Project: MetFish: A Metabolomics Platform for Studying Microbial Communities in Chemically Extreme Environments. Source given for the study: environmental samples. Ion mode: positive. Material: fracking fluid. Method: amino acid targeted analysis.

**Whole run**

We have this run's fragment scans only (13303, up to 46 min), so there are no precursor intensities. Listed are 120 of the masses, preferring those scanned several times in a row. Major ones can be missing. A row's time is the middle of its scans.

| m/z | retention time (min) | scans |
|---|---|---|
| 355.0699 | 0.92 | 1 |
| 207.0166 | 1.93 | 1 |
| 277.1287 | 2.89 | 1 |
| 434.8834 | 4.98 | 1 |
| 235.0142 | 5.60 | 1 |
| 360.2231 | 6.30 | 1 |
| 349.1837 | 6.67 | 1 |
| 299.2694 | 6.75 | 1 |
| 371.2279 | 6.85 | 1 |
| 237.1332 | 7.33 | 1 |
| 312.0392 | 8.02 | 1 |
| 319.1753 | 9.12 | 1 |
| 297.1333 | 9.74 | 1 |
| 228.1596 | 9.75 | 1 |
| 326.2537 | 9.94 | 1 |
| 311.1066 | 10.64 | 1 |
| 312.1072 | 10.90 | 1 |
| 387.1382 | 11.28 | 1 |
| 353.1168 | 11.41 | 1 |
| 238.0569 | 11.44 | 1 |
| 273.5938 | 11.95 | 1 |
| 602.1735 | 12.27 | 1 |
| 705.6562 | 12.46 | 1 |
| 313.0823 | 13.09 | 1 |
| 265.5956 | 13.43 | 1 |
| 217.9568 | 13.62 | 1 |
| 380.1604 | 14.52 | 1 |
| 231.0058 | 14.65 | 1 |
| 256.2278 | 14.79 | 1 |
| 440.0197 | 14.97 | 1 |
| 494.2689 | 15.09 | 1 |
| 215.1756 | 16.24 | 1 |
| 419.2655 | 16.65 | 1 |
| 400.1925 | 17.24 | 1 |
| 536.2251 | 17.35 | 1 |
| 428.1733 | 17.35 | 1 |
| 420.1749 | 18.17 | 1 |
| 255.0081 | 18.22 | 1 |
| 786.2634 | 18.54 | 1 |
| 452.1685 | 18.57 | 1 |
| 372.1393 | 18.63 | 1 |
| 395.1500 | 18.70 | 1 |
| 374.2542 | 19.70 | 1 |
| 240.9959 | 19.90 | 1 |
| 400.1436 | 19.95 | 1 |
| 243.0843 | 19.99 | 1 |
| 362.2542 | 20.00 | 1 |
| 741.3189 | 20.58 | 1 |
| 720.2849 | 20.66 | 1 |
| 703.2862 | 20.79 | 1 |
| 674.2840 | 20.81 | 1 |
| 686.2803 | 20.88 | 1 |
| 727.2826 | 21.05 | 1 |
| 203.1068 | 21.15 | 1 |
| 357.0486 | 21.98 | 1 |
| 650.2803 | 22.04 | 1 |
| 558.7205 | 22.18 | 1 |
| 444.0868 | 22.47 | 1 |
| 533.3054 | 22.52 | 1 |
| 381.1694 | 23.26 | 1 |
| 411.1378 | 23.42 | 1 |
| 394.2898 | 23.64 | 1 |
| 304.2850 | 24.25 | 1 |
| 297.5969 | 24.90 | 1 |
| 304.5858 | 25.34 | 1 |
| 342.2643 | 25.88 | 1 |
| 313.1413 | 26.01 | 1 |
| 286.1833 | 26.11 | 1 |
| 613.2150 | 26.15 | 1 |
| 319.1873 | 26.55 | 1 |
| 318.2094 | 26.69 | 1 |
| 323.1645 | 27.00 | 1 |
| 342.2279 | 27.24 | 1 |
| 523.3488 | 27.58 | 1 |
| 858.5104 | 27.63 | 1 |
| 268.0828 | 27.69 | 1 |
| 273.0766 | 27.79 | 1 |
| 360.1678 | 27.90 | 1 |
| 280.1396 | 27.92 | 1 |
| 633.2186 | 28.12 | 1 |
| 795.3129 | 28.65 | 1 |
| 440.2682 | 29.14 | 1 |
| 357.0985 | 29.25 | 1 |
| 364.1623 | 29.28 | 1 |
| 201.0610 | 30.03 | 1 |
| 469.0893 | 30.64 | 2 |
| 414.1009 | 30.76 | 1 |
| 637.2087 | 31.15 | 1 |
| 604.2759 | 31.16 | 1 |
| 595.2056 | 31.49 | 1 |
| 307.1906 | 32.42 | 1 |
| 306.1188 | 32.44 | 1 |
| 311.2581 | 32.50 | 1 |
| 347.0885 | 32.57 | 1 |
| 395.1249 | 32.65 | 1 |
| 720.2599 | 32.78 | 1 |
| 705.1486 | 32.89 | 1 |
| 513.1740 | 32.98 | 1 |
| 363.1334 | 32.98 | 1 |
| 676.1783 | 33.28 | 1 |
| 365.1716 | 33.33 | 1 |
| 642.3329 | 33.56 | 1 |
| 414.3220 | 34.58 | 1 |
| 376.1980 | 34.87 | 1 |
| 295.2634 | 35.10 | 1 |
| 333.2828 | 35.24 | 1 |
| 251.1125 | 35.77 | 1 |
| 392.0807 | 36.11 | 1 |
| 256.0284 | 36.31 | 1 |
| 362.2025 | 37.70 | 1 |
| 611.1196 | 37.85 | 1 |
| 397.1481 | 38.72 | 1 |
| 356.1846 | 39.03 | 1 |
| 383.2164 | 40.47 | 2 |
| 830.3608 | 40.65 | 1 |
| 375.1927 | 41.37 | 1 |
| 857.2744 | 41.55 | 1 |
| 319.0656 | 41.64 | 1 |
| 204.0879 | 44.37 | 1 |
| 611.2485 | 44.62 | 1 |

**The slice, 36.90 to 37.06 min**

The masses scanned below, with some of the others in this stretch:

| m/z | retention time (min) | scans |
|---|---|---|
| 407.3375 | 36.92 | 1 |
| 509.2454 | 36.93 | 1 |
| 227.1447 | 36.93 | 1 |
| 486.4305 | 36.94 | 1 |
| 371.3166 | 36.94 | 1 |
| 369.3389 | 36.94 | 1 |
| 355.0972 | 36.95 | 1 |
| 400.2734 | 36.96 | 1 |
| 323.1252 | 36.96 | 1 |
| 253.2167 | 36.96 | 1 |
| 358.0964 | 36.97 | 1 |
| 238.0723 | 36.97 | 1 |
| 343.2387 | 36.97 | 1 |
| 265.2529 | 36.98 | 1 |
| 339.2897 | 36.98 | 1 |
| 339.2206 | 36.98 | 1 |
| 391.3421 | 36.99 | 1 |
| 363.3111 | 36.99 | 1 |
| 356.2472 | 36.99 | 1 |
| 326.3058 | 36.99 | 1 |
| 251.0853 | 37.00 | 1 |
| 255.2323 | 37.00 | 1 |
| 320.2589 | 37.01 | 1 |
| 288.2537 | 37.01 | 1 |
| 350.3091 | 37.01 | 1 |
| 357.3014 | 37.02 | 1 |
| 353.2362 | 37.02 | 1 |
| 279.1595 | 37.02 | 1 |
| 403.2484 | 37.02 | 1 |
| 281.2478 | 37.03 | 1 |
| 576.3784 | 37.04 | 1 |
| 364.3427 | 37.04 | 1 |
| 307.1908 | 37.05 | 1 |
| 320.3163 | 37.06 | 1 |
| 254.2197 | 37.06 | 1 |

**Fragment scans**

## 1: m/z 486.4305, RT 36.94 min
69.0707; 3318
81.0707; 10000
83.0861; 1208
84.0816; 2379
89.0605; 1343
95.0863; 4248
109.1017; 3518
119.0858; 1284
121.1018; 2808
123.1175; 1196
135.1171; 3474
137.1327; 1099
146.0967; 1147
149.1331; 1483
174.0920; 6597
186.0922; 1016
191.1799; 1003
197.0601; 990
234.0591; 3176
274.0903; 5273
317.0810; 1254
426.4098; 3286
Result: Ion formula C32H56NO2+; adduct and structure open. Estimated probability 0.99.
Peak assignments: 426.4098 = C30H52N+ (loss of C2H4O2) | 191.1799 = C14H23+ | 186.0922 = C12H12NO+ | 149.1331 = C11H17+ | 137.1327 = C10H17+ | 135.1171 = C10H15+ | 123.1175 = C9H15+ | 121.1018 = C9H13+ | 119.0858 = C9H11+ | 109.1017 = C8H13+ | 95.0863 = C7H11+ | 83.0861 = C6H11+ | 81.0707 = C6H9+ | 69.0707 = C5H9+

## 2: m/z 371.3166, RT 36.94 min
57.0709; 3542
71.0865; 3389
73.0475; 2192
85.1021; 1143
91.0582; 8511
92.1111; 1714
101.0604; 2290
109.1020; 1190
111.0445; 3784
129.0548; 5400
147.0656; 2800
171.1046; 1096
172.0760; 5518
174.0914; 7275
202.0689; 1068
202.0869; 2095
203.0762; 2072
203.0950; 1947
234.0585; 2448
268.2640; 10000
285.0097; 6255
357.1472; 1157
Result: C22H43O4+; most likely C22H42O4 as [M+H]+. No structure assigned. Much of the strong signal is not assigned to this ion.

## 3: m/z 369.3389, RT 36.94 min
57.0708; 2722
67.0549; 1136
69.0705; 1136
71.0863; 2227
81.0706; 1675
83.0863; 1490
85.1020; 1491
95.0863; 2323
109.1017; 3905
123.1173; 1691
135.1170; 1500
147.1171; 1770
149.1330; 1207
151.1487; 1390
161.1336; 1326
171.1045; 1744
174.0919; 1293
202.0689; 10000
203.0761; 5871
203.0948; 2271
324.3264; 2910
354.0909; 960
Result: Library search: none. No confident formula. By mass alone: 161.1336 C12H17+, 151.1487 C11H19+, 149.1330 C11H17+, 147.1171 C11H15+, 135.1170 C10H15+, 123.1173 C9H15+, 109.1017 C8H13+, 95.0863 C7H11+, 85.1020 C6H13+, 83.0863 C6H11+, 81.0706 C6H9+, 71.0863 C5H11+, 69.0705 C5H9+, 67.0549 C5H7+, 57.0708 C4H9+.

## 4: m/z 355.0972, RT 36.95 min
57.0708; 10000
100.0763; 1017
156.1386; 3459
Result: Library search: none. Ranked ion formulas (unconfirmed): C15H19N2O6S+ 0.11. By mass alone: 100.0763 C5H10NO+, 57.0708 C4H9+.

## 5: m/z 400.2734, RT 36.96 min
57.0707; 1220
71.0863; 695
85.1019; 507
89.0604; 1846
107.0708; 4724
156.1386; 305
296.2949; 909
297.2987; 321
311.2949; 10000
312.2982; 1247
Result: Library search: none. No confident formula. By mass alone: 107.0708 C4H11O3+, 89.0604 C4H9O2+, 85.1019 C6H13+, 71.0863 C5H11+, 57.0707 C4H9+.

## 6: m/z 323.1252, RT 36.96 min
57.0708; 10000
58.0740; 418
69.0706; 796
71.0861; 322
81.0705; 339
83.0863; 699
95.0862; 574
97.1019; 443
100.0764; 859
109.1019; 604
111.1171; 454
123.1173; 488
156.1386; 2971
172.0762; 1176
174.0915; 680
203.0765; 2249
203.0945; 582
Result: Tentative composition C16H23N2OS2+. Estimated probability 0.67.
Peak assignments: 203.0765 = C12H13NS+• | 172.0762 = C11H10NO+ (loss of C5H13NS2) | 156.1386 = C9H18NO+ (loss of C7H5NS2) | 123.1173 = C9H15+ | 111.1171 = C8H15+ | 109.1019 = C8H13+ | 100.0764 = C5H10NO+ | 97.1019 = C7H13+ | 95.0862 = C7H11+ | 83.0863 = C6H11+ | 69.0706 = C5H9+ | 57.0708 = C4H9+
Structure candidates for C16H22N2OS2 [M+H]+, most likely first: CCCCN(CCCC)C(=O)Sc1nc2ccccc2s1 (in silico) 11% | CC(C)CN(CC(C)C)C(=O)Sc1nc2ccccc2s1 (in silico) 3% | other 86%

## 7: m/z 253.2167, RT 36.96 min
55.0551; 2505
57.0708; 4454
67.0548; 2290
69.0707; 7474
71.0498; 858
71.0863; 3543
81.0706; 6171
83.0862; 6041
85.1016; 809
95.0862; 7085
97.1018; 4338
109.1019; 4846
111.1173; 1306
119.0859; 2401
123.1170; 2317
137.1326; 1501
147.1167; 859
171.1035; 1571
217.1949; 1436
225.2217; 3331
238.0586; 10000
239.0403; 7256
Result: Ion formula C16H29O2+; adduct and structure open. Estimated probability 1.00.
Peak assignments: 225.2217 = C15H29O+ (loss of CO) | 137.1326 = C10H17+ (loss of C6H12O2) | 123.1170 = C9H15+ (loss of C7H14O2) | 119.0859 = C9H11+ | 111.1173 = C8H15+ (loss of C8H14O2) | 109.1019 = C8H13+ (loss of C8H16O2) | 97.1018 = C7H13+ (loss of C9H16O2) | 95.0862 = C7H11+ (loss of C9H18O2) | 85.1016 = C6H13+ (loss of C10H16O2) | 83.0862 = C6H11+ (loss of C10H18O2) | 81.0706 = C6H9+ (loss of C10H20O2) | 71.0863 = C5H11+ (loss of C11H18O2) | 71.0498 = C4H7O+ (loss of C12H22O) | 69.0707 = C5H9+ (loss of C11H20O2) | 67.0548 = C5H7+ (loss of C11H22O2) | 57.0708 = C4H9+ (loss of C12H20O2) | 55.0551 = C4H7+ (loss of C12H22O2)

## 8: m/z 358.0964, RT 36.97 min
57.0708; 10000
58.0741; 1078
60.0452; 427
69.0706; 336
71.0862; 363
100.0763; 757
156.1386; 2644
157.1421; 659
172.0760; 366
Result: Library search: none. Ranked ion formulas (unconfirmed): C15H20NO7S+ 0.72. Under C15H20NO7S+: fragments: 100.0763 C5H10NO+, 60.0452 C2H6NO+, 57.0708 C4H9+.

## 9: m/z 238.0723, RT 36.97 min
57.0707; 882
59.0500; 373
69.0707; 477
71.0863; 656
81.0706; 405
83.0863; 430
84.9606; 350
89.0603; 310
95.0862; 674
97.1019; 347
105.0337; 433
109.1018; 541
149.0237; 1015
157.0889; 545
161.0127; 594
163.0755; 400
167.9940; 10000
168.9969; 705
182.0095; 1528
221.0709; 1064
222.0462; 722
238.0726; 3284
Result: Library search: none. Ranked ion formulas (unconfirmed): C12H16NS2+ 0.40; C11H12NO5+ 0.38. Mass differences fit C4H8 to 182.0095. By mass alone: 95.0862 C7H11+, 57.0707 C4H9+.

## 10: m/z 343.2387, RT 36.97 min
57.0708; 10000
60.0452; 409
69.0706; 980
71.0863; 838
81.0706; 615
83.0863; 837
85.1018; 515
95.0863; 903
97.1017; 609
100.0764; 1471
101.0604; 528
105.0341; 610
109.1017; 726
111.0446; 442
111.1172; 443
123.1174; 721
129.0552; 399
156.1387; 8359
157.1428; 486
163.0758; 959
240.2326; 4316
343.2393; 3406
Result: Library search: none. Ranked ion formulas (unconfirmed): C21H31N2O2+ 0.63. Top candidate: [M+H]+ of C21H30N2O2. Under C21H31N2O2+: peaks explained: 163.0758 C10H11O2+, 156.1387 C9H18NO+, 123.1174 C9H15+, 111.1172 C8H15+, 111.0446 C6H7O2+, 109.1017 C8H13+, 105.0341 C7H5O+, 101.0604 C5H9O2+, 100.0764 C5H10NO+, 97.1017 C7H13+, 95.0863 C7H11+, 85.1018 C6H13+, 83.0863 C6H11+, 81.0706 C6H9+, 71.0863 C5H11+, 69.0706 C5H9+, 60.0452 C2H6NO+, 57.0708 C4H9+.

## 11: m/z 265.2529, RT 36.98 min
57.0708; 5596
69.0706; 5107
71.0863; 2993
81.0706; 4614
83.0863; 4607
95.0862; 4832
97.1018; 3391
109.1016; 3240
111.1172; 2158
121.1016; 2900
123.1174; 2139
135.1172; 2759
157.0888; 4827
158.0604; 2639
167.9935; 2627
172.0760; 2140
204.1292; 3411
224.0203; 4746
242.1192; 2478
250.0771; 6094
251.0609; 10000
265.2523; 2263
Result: Ion formula C18H33O+; adduct and structure open. Estimated probability 1.00.
Peak assignments: 265.2523 = precursor | 135.1172 = C10H15+ (loss of C8H18O) | 123.1174 = C9H15+ (loss of C9H18O) | 121.1016 = C9H13+ (loss of C9H20O) | 111.1172 = C8H15+ (loss of C10H18O) | 109.1016 = C8H13+ (loss of C10H20O) | 97.1018 = C7H13+ (loss of C11H20O) | 95.0862 = C7H11+ (loss of C11H22O) | 83.0863 = C6H11+ (loss of C12H22O) | 81.0706 = C6H9+ (loss of C12H24O) | 71.0863 = C5H11+ (loss of C13H22O) | 69.0706 = C5H9+ (loss of C13H24O) | 57.0708 = C4H9+

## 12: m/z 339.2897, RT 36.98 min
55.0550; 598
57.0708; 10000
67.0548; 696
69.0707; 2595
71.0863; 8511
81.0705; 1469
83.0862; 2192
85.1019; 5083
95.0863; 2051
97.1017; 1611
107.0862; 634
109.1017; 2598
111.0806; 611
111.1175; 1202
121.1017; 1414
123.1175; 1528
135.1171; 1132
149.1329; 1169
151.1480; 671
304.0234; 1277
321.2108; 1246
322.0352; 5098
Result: Ion formula C21H39O3+; adduct and structure open. Estimated probability 1.00.
Peak assignments: 151.1480 = C11H19+ (loss of C10H20O3) | 149.1329 = C11H17+ (loss of C10H22O3) | 135.1171 = C10H15+ | 123.1175 = C9H15+ | 121.1017 = C9H13+ | 111.1175 = C8H15+ | 111.0806 = C7H11O+ | 109.1017 = C8H13+ | 107.0862 = C8H11+ | 97.1017 = C7H13+ | 95.0863 = C7H11+ | 85.1019 = C6H13+ | 83.0862 = C6H11+ | 81.0705 = C6H9+ | 71.0863 = C5H11+ | 69.0707 = C5H9+ | 67.0548 = C5H7+ | 57.0708 = C4H9+ | 55.0550 = C4H7+

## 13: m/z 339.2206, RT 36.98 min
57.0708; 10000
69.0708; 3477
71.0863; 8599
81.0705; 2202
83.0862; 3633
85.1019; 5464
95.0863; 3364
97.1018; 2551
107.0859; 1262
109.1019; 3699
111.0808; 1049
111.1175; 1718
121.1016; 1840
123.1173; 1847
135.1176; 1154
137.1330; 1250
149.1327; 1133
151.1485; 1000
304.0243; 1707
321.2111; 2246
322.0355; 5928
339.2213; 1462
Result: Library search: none. No confident formula. Mass differences fit H2O to 321.2111. By mass alone: 151.1485 C11H19+, 149.1327 C11H17+, 137.1330 C10H17+, 135.1176 C10H15+, 123.1173 C9H15+, 121.1016 C9H13+, 111.1175 C8H15+, 111.0808 C7H11O+, 109.1019 C8H13+, 107.0859 C8H11+, 97.1018 C7H13+, 95.0863 C7H11+, 85.1019 C6H13+, 83.0862 C6H11+, 81.0705 C6H9+, 71.0863 C5H11+, 69.0708 C5H9+, 57.0708 C4H9+.

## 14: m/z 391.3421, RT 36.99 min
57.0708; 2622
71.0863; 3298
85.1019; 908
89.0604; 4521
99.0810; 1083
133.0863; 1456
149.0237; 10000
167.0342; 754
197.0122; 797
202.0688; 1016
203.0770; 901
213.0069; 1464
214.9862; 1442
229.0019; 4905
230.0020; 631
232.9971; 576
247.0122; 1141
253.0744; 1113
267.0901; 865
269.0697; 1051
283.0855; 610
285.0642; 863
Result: C22H47O5+; most likely C22H46O5 as [M+H]+. No structure assigned.

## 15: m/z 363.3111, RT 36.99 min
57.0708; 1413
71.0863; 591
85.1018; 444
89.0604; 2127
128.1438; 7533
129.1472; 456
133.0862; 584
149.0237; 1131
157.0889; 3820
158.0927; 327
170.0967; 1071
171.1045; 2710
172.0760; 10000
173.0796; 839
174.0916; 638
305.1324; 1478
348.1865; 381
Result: Ion formula C20H43O5+; adduct and structure open.

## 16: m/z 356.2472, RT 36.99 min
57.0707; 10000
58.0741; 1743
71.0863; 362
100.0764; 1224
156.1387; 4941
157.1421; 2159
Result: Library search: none. No confident formula. By mass alone: 100.0764 C5H10NO+, 57.0707 C4H9+.

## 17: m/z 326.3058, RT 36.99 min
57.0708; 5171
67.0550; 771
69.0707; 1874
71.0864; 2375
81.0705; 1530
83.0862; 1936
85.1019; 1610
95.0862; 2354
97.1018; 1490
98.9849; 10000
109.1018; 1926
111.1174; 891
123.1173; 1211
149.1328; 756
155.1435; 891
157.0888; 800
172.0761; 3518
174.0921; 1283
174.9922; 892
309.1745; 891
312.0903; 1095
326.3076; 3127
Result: Ion formula C20H40NO2+; adduct and structure open. Estimated probability 0.96.
Peak assignments: 326.3076 = precursor | 155.1435 = C10H19O+ (loss of C10H21NO) | 149.1328 = C11H17+ | 123.1173 = C9H15+ | 111.1174 = C8H15+ | 109.1018 = C8H13+ | 97.1018 = C7H13+ | 95.0862 = C7H11+ | 85.1019 = C6H13+ | 83.0862 = C6H11+ | 81.0705 = C6H9+ | 71.0864 = C5H11+ | 69.0707 = C5H9+ | 67.0550 = C5H7+ | 57.0708 = C4H9+

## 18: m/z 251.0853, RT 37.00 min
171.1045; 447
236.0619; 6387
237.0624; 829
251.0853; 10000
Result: Dansylamide, CN(C)c1cccc2c(S(N)(=O)=O)cccc12 or a close isomer (C12H14N2O2S, [M+H]+). Estimated probability 0.99.
Peak assignments: 251.0853 = precursor | 236.0619 = C11H12N2O2S+•
Structure candidates for C12H14N2O2S [M+H]+, most likely first: Dansylamide, CN(C)c1cccc2c(S(N)(=O)=O)cccc12 48% | other 52%

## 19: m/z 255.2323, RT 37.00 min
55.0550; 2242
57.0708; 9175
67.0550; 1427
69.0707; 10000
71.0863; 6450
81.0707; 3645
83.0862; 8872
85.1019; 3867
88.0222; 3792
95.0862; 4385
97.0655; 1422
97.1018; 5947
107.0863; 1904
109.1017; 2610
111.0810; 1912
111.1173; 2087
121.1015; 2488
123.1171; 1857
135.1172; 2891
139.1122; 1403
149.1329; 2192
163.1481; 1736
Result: Ion formula C16H31O2+; adduct and structure open. Estimated probability 1.00. Class: Fatty Acyls.
Peak assignments: 139.1122 = C9H15O+ (loss of C7H16O) | 135.1172 = C10H15+ | 123.1171 = C9H15+ (loss of C7H16O2) | 121.1015 = C9H13+ | 111.1173 = C8H15+ (loss of C8H16O2) | 111.0810 = C7H11O+ (loss of C9H20O) | 109.1017 = C8H13+ (loss of C8H18O2) | 107.0863 = C8H11+ | 97.1018 = C7H13+ (loss of C9H18O2) | 97.0655 = C6H9O+ (loss of C10H22O) | 95.0862 = C7H11+ (loss of C9H20O2) | 85.1019 = C6H13+ (loss of C10H18O2) | 83.0862 = C6H11+ (loss of C10H20O2) | 81.0707 = C6H9+ (loss of C10H22O2) | 71.0863 = C5H11+ (loss of C11H20O2) | 69.0707 = C5H9+ (loss of C11H22O2) | 67.0550 = C5H7+ (loss of C11H24O2) | 57.0708 = C4H9+ (loss of C12H22O2) | 55.0550 = C4H7+

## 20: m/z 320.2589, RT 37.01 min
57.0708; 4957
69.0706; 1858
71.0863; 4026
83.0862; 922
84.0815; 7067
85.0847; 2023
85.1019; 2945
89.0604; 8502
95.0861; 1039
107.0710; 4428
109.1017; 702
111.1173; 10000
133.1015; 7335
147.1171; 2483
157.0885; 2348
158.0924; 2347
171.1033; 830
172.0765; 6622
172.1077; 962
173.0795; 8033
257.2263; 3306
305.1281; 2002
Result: Ion formula C20H34NO2+; adduct and structure open. Estimated probability 1.00.
Peak assignments: 157.0885 = C11H11N+• | 147.1171 = C11H15+ (loss of C9H19NO2) | 133.1015 = C10H13+ (loss of C10H21NO2) | 111.1173 = C8H15+ | 109.1017 = C8H13+ | 95.0861 = C7H11+ | 85.1019 = C6H13+ | 83.0862 = C6H11+ | 71.0863 = C5H11+ | 69.0706 = C5H9+ | 57.0708 = C4H9+

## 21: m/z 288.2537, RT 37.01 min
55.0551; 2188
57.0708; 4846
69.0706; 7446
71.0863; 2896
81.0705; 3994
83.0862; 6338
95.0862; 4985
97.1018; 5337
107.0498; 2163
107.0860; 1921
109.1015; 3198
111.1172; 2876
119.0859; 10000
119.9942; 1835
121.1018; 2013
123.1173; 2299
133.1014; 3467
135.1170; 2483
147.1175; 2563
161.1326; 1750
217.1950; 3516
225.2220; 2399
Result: Ion formula C16H34NO3+; adduct and structure open. Estimated probability 0.93.
Peak assignments: 225.2220 = C15H29O+ (loss of CH5NO2) | 147.1175 = C11H15+ | 135.1170 = C10H15+ | 133.1014 = C10H13+ | 123.1173 = C9H15+ | 121.1018 = C9H13+ | 119.0859 = C9H11+ | 111.1172 = C8H15+ (loss of C8H19NO3) | 109.1015 = C8H13+ | 107.0860 = C8H11+ | 107.0498 = C7H7O+ | 97.1018 = C7H13+ (loss of C9H21NO3) | 95.0862 = C7H11+ | 83.0862 = C6H11+ | 81.0705 = C6H9+ | 71.0863 = C5H11+ | 69.0706 = C5H9+ | 57.0708 = C4H9+ | 55.0551 = C4H7+

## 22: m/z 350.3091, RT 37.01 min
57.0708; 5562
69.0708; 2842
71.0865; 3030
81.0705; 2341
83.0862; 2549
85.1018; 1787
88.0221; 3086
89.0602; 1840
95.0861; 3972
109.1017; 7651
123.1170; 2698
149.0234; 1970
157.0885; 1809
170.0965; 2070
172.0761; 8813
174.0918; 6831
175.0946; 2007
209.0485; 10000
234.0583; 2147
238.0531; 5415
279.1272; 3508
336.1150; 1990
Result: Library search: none. No confident formula. By mass alone: 123.1170 C9H15+, 109.1017 C8H13+, 95.0861 C7H11+, 89.0602 C4H9O2+, 85.1018 C6H13+, 83.0862 C6H11+, 81.0705 C6H9+, 71.0865 C5H11+, 69.0708 C5H9+, 57.0708 C4H9+.

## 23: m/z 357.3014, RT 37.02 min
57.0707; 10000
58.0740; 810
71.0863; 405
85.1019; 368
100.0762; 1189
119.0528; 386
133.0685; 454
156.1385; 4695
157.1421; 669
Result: Tentative composition C21H41O4+. Estimated probability 0.53.
Peak assignments: 71.0863 = C5H11+ | 57.0707 = C4H9+

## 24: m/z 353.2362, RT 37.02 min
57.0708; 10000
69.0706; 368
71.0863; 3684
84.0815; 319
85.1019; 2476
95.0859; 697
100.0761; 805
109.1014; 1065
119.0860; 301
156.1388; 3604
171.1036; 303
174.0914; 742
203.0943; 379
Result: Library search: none. No confident formula. By mass alone: 109.1014 C8H13+, 100.0761 C5H10NO+, 95.0859 C7H11+, 85.1019 C6H13+, 71.0863 C5H11+, 57.0708 C4H9+.

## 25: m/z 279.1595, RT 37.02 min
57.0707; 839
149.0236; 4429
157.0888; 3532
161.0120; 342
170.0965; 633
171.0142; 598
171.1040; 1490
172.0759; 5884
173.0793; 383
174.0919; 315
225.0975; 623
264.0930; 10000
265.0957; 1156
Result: C16H23O4+; most likely C16H22O4 as [M+H]+. No structure assigned.

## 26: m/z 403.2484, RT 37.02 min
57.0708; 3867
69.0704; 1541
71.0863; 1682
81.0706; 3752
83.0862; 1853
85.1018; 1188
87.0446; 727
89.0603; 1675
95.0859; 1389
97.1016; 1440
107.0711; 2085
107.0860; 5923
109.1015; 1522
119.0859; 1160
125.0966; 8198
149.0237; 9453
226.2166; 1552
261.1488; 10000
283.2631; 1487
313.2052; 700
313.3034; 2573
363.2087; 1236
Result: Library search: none. Ranked ion formulas (unconfirmed): C24H35O5+ 0.85. Top candidate: [M+H]+ of C24H34O5. Under C24H35O5+: assigned ions: 261.1488 C16H21O3+, 149.0237 C8H5O3+, 125.0966 C8H13O+, 119.0859 C9H11+, 109.1015 C8H13+, 107.0860 C8H11+, 107.0711 C4H11O3+, 97.1016 C7H13+, 95.0859 C7H11+, 87.0446 C4H7O2+, 85.1018 C6H13+, 83.0862 C6H11+, 81.0706 C6H9+, 71.0863 C5H11+, 69.0704 C5H9+, 57.0708 C4H9+.

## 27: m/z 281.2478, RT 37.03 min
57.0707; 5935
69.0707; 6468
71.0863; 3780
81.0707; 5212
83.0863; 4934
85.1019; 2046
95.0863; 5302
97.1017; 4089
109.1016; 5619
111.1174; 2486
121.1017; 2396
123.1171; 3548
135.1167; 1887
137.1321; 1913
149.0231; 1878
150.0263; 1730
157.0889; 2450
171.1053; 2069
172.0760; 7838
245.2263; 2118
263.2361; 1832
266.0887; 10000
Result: Ion formula C18H33O2+; adduct and structure open. Estimated probability 1.00.
Peak assignments: 135.1167 = C10H15+ (loss of C8H18O2) | 123.1171 = C9H15+ (loss of C9H18O2) | 121.1017 = C9H13+ (loss of C9H20O2) | 111.1174 = C8H15+ (loss of C10H18O2) | 109.1016 = C8H13+ (loss of C10H20O2) | 97.1017 = C7H13+ (loss of C11H20O2) | 95.0863 = C7H11+ (loss of C11H22O2) | 85.1019 = C6H13+ (loss of C12H20O2) | 83.0863 = C6H11+ (loss of C12H22O2) | 81.0707 = C6H9+ | 71.0863 = C5H11+ | 69.0707 = C5H9+ | 57.0707 = C4H9+

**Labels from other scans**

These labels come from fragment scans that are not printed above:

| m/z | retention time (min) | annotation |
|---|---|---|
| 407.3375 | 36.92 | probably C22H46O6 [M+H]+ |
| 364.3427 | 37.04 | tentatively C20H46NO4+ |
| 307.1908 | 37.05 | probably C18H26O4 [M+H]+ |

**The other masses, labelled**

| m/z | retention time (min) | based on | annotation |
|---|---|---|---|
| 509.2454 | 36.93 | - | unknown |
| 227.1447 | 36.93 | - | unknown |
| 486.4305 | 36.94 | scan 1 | C32H56NO2+ |
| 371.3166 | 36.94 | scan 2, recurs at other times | probably C22H42O4 [M+H]+ (the spectrum may be mixed) (perhaps background, or a peak's tail) |
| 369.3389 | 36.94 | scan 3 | unknown |
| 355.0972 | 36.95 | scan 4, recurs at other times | unknown (perhaps background, or a peak's tail) |
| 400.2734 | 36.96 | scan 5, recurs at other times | unknown (perhaps background, or a peak's tail) |
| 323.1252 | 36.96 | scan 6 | tentatively C16H23N2OS2+ |
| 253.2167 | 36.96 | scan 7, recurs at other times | C16H29O2+ (perhaps background, or a peak's tail) |
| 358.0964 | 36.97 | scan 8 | unknown |
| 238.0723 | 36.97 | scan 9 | unknown |
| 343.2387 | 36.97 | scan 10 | unknown |
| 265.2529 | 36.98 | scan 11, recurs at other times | C18H33O+ (perhaps background, or a peak's tail) |
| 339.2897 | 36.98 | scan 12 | C21H39O3+ |
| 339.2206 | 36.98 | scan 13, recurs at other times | unknown (perhaps background, or a peak's tail) |
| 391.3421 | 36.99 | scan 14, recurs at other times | probably C22H46O5 [M+H]+ (perhaps background, or a peak's tail) |
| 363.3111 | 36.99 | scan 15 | probably C20H43O5+ |
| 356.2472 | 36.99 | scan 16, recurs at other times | unknown (perhaps background, or a peak's tail) |
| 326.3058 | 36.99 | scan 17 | C20H40NO2+ |
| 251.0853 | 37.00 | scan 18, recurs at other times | Dansylamide or an isomer, C12H14N2O2S [M+H]+ (perhaps background, or a peak's tail) |
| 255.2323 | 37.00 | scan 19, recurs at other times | C16H31O2+ (perhaps background, or a peak's tail) |
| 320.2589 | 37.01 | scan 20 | C20H34NO2+ |
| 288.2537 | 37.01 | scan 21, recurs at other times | C16H34NO3+ (perhaps background, or a peak's tail) |
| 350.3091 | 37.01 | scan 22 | unknown |
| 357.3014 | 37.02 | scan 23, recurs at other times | tentatively C21H41O4+ (perhaps background, or a peak's tail) |
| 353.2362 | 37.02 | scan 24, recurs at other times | unknown (perhaps background, or a peak's tail) |
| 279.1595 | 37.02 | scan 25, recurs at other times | probably C16H22O4 [M+H]+ (perhaps background, or a peak's tail) |
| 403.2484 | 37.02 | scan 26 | unknown |
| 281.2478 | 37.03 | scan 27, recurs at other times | C18H33O2+ (perhaps background, or a peak's tail) |
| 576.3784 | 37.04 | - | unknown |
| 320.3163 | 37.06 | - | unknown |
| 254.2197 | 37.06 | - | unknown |